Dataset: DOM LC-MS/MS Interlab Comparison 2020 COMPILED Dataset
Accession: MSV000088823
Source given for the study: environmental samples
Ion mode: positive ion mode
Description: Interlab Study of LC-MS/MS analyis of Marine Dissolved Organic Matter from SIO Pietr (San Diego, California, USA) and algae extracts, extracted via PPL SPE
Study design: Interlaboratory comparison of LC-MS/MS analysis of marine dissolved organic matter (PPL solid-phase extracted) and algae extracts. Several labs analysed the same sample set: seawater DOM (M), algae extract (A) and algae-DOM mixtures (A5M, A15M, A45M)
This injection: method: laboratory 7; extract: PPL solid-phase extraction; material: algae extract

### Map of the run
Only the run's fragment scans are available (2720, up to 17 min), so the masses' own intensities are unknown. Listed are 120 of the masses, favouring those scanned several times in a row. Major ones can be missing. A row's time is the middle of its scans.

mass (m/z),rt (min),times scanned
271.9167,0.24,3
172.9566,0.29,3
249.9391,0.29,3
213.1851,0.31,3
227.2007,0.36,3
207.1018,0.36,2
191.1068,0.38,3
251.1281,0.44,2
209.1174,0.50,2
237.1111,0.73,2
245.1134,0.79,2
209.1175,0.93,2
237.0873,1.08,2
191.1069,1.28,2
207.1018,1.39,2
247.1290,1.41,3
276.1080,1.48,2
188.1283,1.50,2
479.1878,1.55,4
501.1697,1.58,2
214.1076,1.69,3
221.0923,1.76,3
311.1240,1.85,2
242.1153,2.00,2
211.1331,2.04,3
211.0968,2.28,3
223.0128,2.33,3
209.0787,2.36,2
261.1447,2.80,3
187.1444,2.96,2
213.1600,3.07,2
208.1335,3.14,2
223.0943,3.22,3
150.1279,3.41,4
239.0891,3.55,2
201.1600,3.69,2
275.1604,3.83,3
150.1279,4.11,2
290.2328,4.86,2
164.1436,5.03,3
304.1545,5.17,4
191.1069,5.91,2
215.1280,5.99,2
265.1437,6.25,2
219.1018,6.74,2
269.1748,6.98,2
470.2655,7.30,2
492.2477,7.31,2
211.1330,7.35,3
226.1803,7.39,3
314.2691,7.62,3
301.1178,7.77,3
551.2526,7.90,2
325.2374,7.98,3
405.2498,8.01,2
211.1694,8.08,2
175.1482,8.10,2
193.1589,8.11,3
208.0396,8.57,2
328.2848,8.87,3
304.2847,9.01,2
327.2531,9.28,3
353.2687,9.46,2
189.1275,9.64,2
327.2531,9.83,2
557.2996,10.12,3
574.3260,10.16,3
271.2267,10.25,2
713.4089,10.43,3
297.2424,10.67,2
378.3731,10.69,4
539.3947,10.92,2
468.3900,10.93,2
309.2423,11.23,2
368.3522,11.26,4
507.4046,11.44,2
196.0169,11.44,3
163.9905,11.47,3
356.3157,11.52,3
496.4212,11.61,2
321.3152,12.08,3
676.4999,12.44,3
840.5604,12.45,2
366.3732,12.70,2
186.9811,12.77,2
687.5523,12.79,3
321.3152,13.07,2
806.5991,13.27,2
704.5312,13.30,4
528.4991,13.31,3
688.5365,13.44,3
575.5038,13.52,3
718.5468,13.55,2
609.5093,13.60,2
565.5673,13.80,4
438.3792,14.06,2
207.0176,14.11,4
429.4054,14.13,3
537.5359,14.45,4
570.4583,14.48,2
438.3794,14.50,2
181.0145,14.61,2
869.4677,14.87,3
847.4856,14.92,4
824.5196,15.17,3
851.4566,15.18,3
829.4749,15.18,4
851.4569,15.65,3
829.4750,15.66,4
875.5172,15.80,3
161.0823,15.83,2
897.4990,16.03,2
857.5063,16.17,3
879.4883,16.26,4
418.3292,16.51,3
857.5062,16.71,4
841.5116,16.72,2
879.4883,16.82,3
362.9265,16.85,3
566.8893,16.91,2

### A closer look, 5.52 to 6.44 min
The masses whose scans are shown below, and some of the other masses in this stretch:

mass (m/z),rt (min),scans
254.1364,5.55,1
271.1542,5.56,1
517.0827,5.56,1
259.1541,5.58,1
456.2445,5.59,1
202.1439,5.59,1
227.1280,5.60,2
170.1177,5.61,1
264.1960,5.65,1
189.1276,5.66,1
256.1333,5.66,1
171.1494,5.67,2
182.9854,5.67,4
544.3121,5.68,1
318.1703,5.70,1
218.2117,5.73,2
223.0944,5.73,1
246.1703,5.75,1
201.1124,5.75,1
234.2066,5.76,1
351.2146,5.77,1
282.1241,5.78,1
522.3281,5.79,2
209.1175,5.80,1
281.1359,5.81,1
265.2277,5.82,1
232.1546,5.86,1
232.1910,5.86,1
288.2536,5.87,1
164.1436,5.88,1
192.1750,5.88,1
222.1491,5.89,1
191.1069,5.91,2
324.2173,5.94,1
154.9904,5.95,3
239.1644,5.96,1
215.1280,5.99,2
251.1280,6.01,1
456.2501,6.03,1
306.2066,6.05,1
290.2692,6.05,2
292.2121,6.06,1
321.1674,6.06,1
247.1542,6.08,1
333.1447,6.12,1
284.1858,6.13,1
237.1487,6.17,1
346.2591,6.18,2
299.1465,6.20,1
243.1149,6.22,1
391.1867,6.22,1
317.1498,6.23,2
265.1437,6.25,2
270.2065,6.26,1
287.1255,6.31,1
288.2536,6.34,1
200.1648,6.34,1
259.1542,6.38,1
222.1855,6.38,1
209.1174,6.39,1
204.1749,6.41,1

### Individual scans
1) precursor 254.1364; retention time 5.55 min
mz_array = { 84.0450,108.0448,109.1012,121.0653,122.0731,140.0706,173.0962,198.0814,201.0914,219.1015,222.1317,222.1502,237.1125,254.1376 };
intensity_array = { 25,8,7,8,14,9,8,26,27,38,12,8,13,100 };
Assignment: The ion is C11H21NNaO4+. Another ion of the same compound would help confirm this.

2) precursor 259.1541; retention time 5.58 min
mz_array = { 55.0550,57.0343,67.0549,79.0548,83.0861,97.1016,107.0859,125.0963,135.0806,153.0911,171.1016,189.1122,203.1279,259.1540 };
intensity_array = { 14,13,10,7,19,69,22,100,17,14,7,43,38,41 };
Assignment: Ion C13H23O5+, likely [M+H]+ of C13H22O5; structure open. (p = 0.87).
Possible structures for C13H22O5 [M+H]+ (probability):
0.05 COC(=O)CCCCCCCC(=O)OCC1CO1 (in silico)
0.04 9-[(3-methyloxiran-2-yl)methoxy]-9-oxononanoic acid, CC1OC1COC(=O)CCCCCCCC(=O)O
0.03 10-(oxiran-2-ylmethoxy)-10-oxodecanoic acid, O=C(O)CCCCCCCCC(=O)OCC1CO1
0.88 something else
Peaks:
55.0550 C4H7+
57.0343 C3H5O+
67.0549 C5H7+
79.0548 C6H7+
83.0861 C6H11+
97.1016 C7H13+
107.0859 C8H11+
125.0963 C8H13O+
135.0806 C9H11O+
153.0911 C9H13O2+
171.1016 C9H15O3+
189.1122 C9H17O4+
203.1279 C10H19O4+
259.1540 C13H23O5+ precursor

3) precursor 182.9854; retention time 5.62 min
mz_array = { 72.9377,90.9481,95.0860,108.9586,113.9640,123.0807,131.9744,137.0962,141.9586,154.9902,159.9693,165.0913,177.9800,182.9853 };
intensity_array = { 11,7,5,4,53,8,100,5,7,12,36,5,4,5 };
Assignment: Likely inorganic or metal-containing ion. A better scan would help confirm this. (p = 0.78)

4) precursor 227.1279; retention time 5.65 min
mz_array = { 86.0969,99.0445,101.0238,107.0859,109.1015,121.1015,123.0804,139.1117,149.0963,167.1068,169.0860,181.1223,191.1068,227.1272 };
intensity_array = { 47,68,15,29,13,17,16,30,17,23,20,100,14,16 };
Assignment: Mass differences fit 2 H2O to 191.1068, CH2O2 to 181.1223, C2H4O2 to 167.1068. Fragments with one fitting formula: 149.0963 C10H13O+, 139.1117 C9H15O+, 123.0804 C8H11O+, 121.1015 C9H13+, 109.1015 C8H13+, 107.0859 C8H11+, 101.0238 C4H5O3+, 99.0445 C5H7O2+, 86.0969 C5H12N+. Often a marker: 86.0969 (leucine or isoleucine immonium); isomers are possible.

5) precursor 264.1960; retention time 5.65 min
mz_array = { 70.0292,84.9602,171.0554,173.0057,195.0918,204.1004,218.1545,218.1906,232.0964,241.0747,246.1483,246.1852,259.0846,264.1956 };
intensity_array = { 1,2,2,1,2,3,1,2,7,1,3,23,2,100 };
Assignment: Ion C16H26NO2+, likely [M+H]+ of C16H25NO2; structure open. (p = 0.82).
Possible structures for C16H25NO2 [M+H]+ (probability):
0.16 Fawcettimine, CC1CC2CC(=O)C3CCCN4CCCC23C4(O)C1
0.11 Lycodoline, CC1CC2CC(=O)C3CCCN4CCCC2(O)C34C1
0.06 CC1CC(O)C23CCCN4CCCC42C(=O)CC3C1
0.67 something else
Peaks:
70.0292 C3H4NO+
218.1545 C14H20NO+
218.1906 C15H24N+
246.1852 C16H24NO+
264.1956 C16H26NO2+ precursor

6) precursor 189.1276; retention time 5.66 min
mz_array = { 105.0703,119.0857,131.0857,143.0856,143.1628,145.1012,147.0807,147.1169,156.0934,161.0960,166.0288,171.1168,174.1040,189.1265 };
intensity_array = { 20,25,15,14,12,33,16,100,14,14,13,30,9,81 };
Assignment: Mass differences fit H2O to 171.1168, C2H4 to 161.0960, C2H2O to 147.1169, C3H6 to 147.0807. Formula candidates: C13H17O+, score 0.97. Assuming C13H17O+: assigned ions: 171.1168 C13H15+, 161.0960 C11H13O+, 147.1169 C11H15+, 147.0807 C10H11O+, 145.1012 C11H13+, 143.0856 C11H11+, 131.0857 C10H11+, 119.0857 C9H11+, 105.0703 C8H9+.

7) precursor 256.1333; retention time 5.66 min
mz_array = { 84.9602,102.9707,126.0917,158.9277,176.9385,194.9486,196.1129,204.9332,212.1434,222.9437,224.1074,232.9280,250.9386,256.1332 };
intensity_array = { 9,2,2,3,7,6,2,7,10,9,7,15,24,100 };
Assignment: Ion formula probably C16H18NO2+. The call may need more than this one scan.

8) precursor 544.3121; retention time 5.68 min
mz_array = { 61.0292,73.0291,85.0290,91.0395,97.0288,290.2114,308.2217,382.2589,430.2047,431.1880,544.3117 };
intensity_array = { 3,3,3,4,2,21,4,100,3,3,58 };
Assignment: Ion formula probably C27H46NO10+. (p = 0.68).
Peaks:
91.0395 C3H7O3+
290.2114 C18H28NO2+
382.2589 C21H36NO5+
544.3117 C27H46NO10+ precursor

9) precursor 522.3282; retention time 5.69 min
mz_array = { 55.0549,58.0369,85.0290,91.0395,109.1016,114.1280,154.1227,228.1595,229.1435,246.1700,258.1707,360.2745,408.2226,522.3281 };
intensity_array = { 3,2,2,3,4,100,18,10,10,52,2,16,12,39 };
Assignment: Ion formula probably C25H48NO10+. (p = 0.58).
Peaks:
114.1280 C7H16N+
154.1227 C9H16NO+
228.1595 C12H22NO3+
229.1435 C12H21O4+
246.1700 C12H24NO4+
360.2745 C19H38NO5+
522.3281 C25H48NO10+ precursor

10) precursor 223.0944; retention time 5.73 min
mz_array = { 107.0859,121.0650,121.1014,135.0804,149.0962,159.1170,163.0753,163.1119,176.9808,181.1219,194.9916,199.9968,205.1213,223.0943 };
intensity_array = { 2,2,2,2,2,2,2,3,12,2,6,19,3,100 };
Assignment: Ion C10H16NaO4+, likely [M+Na]+ of C10H16O4; structure open.

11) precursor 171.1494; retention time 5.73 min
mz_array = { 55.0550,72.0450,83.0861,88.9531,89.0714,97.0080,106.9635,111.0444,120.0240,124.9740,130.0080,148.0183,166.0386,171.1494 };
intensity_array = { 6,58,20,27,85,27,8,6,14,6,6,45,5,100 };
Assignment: Tentatively 3-Cyclohexyl-1,1-dimethylurea, CN(C)C(=O)NC1CCCCC1 (C9H18N2O, [M+H]+). (p = 0.50).
Possible structures for C9H18N2O [M+H]+ (probability):
0.50 3-Cyclohexyl-1,1-dimethylurea, CN(C)C(=O)NC1CCCCC1
0.50 something else
Peaks:
55.0550 C4H7+
72.0450 C3H6NO+
83.0861 C6H11+
89.0714 C3H9N2O+
171.1494 C9H19N2O+ precursor

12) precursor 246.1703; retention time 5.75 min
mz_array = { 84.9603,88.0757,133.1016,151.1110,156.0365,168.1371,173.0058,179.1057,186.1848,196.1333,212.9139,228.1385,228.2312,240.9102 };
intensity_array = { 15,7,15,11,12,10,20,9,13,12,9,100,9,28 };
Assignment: Ion formula probably C12H24NO4+. Another ion of the same compound would help confirm this.

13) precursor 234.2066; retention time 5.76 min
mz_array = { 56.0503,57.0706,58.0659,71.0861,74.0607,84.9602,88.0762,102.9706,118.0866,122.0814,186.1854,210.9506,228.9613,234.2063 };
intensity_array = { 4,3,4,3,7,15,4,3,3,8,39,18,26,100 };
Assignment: Ion formula probably C12H28NO3+. Another ion of the same compound would help confirm this. (p = 0.77).
Peaks:
56.0503 C3H6N+
57.0706 C4H9+
58.0659 C3H8N+
71.0861 C5H11+
74.0607 C3H8NO+
88.0762 C4H10NO+
118.0866 C5H12NO2+
122.0814 C4H12NO3+
186.1854 C11H24NO+
234.2063 C12H28NO3+ precursor

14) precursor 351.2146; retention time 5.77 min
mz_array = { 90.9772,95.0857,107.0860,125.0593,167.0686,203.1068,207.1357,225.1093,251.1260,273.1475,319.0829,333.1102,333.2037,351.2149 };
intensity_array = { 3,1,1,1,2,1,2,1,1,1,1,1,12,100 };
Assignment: Ion formula probably C18H32NaO5+. (p = 0.80).
Peaks:
95.0857 C7H11+
107.0860 C8H11+
125.0593 C7H9O2+
167.0686 C7H12NaO3+
207.1357 C11H20NaO2+
251.1260 C12H20NaO4+
333.2037 C18H30NaO4+
351.2149 C18H32NaO5+ precursor

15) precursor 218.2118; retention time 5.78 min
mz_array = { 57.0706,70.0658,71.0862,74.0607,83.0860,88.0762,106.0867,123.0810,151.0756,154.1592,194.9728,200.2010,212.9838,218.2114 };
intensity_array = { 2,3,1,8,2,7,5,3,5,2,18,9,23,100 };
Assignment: The ion is C12H28NO2+.

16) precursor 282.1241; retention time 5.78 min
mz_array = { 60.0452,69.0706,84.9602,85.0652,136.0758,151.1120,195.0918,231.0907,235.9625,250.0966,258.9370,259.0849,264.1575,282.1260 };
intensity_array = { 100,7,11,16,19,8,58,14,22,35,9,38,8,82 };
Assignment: Ion formula probably C16H16N3O2+. (p = 0.61).
Peaks:
60.0452 C2H6NO+
69.0706 C5H9+
85.0652 C5H9O+
136.0758 C8H10NO+
195.0918 C13H11N2+
282.1260 C16H16N3O2+ precursor

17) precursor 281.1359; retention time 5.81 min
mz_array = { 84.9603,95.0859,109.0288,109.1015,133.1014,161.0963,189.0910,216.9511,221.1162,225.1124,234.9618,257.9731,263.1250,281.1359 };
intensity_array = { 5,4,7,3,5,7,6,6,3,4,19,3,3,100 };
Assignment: Mass differences fit H2O to 263.1250, C2H4O2 to 221.1162. Fragments with one fitting formula: 109.1015 C8H13+, 95.0859 C7H11+.

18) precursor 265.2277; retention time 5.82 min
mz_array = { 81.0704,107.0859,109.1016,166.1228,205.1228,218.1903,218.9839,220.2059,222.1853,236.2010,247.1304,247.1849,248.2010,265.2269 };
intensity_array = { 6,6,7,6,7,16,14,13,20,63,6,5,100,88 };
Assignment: Ion formula probably C16H29N2O+. (p = 0.59).
Peaks:
81.0704 C6H9+
107.0859 C8H11+
109.1016 C8H13+
166.1228 C10H16NO+
218.1903 C15H24N+
220.2059 C15H26N+
222.1853 C14H24NO+
236.2010 C15H26NO+
248.2010 C16H26NO+
265.2269 C16H29N2O+ precursor

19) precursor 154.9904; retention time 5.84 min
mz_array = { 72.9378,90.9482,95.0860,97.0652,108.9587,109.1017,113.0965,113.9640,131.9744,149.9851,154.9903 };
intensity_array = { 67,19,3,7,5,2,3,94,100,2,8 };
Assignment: Likely inorganic or metal-containing ion. (p = 0.80)

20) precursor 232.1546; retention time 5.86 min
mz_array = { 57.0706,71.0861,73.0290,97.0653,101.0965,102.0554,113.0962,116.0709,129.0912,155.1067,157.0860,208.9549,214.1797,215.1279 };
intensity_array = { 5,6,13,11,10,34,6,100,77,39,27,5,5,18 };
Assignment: The ion is C11H22NO4+. (p = 0.97).
Peaks:
57.0706 C4H9+
71.0861 C5H11+
73.0290 C3H5O2+
97.0653 C6H9O+
101.0965 C6H13O+
102.0554 C4H8NO2+
113.0962 C7H13O+
116.0709 C5H10NO2+
129.0912 C7H13O2+
155.1067 C9H15O2+
157.0860 C8H13O3+
215.1279 C11H19O4+

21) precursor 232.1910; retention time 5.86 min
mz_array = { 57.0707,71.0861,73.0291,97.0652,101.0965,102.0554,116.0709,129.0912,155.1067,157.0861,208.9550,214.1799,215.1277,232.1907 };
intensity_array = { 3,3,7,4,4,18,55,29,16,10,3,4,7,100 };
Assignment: Ion formula probably C12H26NO3+. (p = 0.78).
Peaks:
57.0707 C4H9+
71.0861 C5H11+
73.0291 C3H5O2+
97.0652 C6H9O+
101.0965 C6H13O+
102.0554 C4H8NO2+
116.0709 C5H10NO2+
129.0912 C7H13O2+
155.1067 C9H15O2+
214.1799 C12H24NO2+
232.1907 C12H26NO3+ precursor

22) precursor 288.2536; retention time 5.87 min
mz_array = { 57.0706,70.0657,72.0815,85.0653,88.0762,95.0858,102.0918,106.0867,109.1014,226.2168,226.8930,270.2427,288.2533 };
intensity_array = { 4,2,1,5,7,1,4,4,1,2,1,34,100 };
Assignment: The ion is C16H34NO3+. (p = 1.00).
Peaks:
57.0706 C4H9+
70.0657 C4H8N+
85.0653 C5H9O+
88.0762 C4H10NO+
102.0918 C5H12NO+
106.0867 C4H12NO2+
226.2168 C14H28NO+
270.2427 C16H32NO2+
288.2533 C16H34NO3+ precursor

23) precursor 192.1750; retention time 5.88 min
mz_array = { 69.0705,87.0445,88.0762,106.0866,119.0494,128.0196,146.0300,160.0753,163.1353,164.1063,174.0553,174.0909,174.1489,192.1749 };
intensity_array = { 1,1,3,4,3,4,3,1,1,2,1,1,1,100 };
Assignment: Fragments with one fitting formula: 69.0705 C5H9+.

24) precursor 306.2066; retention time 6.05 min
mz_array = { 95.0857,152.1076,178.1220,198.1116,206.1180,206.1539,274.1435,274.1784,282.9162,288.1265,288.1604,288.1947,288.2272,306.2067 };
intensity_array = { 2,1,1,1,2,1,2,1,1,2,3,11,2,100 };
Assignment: Ion C18H28NO3+, likely [M+H]+ of C18H27NO3; structure open.

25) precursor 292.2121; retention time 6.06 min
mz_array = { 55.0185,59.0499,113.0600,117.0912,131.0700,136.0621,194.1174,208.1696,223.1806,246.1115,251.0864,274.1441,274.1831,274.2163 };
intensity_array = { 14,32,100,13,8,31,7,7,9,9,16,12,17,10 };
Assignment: Ion C14H30NO5+, likely [M+NH4]+ of C14H26O5; structure open. A better scan would help confirm this. (p = 0.90).
Peaks:
55.0185 C3H3O+
59.0499 C3H7O+
113.0600 C6H9O2+
117.0912 C6H13O2+
131.0700 C6H11O3+
194.1174 C11H16NO2+
208.1696 C13H22NO+

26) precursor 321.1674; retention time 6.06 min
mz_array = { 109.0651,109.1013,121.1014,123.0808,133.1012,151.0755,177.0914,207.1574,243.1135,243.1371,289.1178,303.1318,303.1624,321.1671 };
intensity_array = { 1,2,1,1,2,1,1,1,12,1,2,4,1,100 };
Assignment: Ion formula probably C16H26NaO5+.

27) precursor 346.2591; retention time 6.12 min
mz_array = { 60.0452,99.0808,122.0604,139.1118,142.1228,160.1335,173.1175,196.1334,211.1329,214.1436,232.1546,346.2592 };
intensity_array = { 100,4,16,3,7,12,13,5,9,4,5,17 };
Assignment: Ion C18H36NO5+, likely [M+H]+ of C18H35NO5; structure open. A better scan would help confirm this. (p = 0.73).
Peaks:
60.0452 C2H6NO+
99.0808 C6H11O+
122.0604 C7H8NO+
142.1228 C8H16NO+
160.1335 C8H18NO2+
173.1175 C9H17O3+
232.1546 C11H22NO4+
346.2592 C18H36NO5+ precursor

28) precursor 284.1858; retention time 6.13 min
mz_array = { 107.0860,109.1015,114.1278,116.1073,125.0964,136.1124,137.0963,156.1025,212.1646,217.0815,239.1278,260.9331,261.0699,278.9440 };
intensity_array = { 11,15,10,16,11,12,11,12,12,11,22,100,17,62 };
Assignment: Ion formula probably C15H26NO4+.

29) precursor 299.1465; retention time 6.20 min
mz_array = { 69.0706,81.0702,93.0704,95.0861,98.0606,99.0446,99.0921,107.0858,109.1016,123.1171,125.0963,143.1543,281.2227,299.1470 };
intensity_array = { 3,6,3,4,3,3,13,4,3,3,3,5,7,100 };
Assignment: Ion formula probably C13H24NaO6+. Another ion of the same compound would help confirm this. (p = 0.59).
Peaks:
69.0706 C5H9+
81.0702 C6H9+
93.0704 C7H9+
95.0861 C7H11+
99.0446 C5H7O2+
107.0858 C8H11+
109.1016 C8H13+
123.1171 C9H15+
125.0963 C8H13O+
299.1470 C13H24NaO6+ precursor

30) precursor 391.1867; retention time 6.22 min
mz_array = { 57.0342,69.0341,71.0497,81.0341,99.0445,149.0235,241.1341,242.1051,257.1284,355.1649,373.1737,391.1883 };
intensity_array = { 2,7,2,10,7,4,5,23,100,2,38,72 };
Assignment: Ion C20H27N2O6+, likely [M+H]+ of C20H26N2O6; structure open. (p = 0.77).
Peaks:
69.0341 C4H5O+
81.0341 C5H5O+
99.0445 C5H7O2+
241.1341 C15H17N2O+
242.1051 C14H14N2O2+•
257.1284 C15H17N2O2+
391.1883 C20H27N2O6+ precursor

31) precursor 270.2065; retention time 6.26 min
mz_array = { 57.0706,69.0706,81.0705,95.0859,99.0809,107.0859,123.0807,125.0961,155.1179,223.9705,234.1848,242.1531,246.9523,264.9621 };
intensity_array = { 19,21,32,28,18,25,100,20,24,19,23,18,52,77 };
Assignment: Ion formula probably C15H28NO3+. (p = 0.85).
Peaks:
57.0706 C4H9+
69.0706 C5H9+
81.0705 C6H9+
95.0859 C7H11+
99.0809 C6H11O+
107.0859 C8H11+
123.0807 C8H11O+
125.0961 C8H13O+

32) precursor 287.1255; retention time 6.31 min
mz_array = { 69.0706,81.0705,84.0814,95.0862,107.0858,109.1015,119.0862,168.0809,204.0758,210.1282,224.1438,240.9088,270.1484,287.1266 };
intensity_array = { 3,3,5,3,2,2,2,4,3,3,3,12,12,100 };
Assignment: Fragments with one fitting formula: 119.0862 C9H11+, 109.1015 C8H13+, 107.0858 C8H11+, 95.0862 C7H11+, 84.0814 C5H10N+, 81.0705 C6H9+, 69.0706 C5H9+. Often a marker: 84.0814 (lysine or pipecolate immonium); isomers are possible.

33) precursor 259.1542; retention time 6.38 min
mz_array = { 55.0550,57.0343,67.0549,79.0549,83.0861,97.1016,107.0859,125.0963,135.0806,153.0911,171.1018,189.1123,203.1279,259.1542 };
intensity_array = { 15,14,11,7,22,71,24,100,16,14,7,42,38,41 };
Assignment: Ion C13H23O5+, likely [M+H]+ of C13H22O5; structure open. (p = 0.87). Likely class: Fatty Acyls.
Possible structures for C13H22O5 [M+H]+ (probability):
0.05 COC(=O)CCCCCCCC(=O)OCC1CO1 (in silico)
0.04 9-[(3-methyloxiran-2-yl)methoxy]-9-oxononanoic acid, CC1OC1COC(=O)CCCCCCCC(=O)O
0.03 10-(oxiran-2-ylmethoxy)-10-oxodecanoic acid, O=C(O)CCCCCCCCC(=O)OCC1CO1
0.88 something else
Peaks:
55.0550 C4H7+
57.0343 C3H5O+
67.0549 C5H7+
79.0549 C6H7+
83.0861 C6H11+
97.1016 C7H13+
107.0859 C8H11+
125.0963 C8H13O+
135.0806 C9H11O+
153.0911 C9H13O2+
171.1018 C9H15O3+
189.1123 C9H17O4+
203.1279 C10H19O4+
259.1542 C13H23O5+ precursor

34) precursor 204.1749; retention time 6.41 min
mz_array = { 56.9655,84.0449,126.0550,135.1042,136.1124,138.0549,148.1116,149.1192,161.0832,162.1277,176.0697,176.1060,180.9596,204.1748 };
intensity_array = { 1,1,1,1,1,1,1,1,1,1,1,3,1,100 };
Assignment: The ion is C14H22N+. Another ion of the same compound would help confirm this.

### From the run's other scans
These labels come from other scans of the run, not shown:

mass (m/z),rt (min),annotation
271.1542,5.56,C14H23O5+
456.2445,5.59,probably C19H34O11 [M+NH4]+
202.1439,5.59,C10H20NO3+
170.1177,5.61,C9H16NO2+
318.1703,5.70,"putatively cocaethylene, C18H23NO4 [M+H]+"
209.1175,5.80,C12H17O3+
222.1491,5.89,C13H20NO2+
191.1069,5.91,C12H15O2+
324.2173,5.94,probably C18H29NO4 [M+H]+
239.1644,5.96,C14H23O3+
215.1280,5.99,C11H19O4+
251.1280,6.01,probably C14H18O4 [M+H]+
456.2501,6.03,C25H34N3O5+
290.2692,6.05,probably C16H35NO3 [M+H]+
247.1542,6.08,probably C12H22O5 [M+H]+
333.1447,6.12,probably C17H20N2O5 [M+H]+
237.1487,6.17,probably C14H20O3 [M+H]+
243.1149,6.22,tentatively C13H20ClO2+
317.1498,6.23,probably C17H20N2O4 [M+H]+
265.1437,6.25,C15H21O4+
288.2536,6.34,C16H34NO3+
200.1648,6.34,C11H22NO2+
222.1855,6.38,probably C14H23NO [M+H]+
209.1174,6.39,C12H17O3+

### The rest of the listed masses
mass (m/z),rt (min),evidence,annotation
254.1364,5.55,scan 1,probably C11H21NNaO4+
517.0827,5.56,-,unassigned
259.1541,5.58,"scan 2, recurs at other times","probably C13H22O5 [M+H]+ (perhaps background, or a peak's tail)"
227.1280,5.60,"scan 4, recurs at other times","unassigned (perhaps background, or a peak's tail)"
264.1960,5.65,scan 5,probably C16H25NO2 [M+H]+
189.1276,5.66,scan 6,unassigned
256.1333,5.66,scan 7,tentatively C16H18NO2+
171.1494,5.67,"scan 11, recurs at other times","tentatively 3-Cyclohexyl-1,1-dimethylurea, C9H18N2O [M+H]+ (perhaps background, or a peak's tail)"
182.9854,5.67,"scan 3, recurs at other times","probably an inorganic or metal-containing ion (perhaps background, or a peak's tail)"
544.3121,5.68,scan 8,tentatively C27H46NO10+
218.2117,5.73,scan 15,probably C12H28NO2+
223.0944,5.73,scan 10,probably C10H16O4 [M+Na]+
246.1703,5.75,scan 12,tentatively C12H24NO4+
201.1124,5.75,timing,probably [M+H]+ of the molecule that gives 223.0944 (C10H16O4)
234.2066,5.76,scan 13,tentatively C12H28NO3+
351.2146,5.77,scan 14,tentatively C18H32NaO5+
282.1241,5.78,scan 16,tentatively C16H16N3O2+
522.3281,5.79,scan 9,tentatively C25H48NO10+
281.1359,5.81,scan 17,unassigned
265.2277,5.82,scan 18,tentatively C16H29N2O+
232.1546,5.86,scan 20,C11H22NO4+
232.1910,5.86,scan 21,tentatively C12H26NO3+
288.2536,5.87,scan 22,C16H34NO3+
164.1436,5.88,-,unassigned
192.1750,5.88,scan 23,unassigned
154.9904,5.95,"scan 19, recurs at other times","probably an inorganic or metal-containing ion (perhaps background, or a peak's tail)"
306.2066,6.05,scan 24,probably C18H27NO3 [M+H]+
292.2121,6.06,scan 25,probably C14H26O5 [M+NH4]+
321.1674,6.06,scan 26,tentatively C16H26NaO5+
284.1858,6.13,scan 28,tentatively C15H26NO4+
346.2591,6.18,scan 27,probably C18H35NO5 [M+H]+
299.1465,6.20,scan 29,tentatively C13H24NaO6+
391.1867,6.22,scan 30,probably C20H26N2O6 [M+H]+
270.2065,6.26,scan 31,tentatively C15H28NO3+
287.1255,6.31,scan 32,unassigned
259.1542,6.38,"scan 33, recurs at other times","probably C13H22O5 [M+H]+ (perhaps background, or a peak's tail)"
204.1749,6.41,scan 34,probably C14H22N+

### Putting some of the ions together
- At 5.73 min, 2 masses probably come from one molecule, C10H16O4: 223.0944 [M+Na]+ and 201.1124 [M+H]+.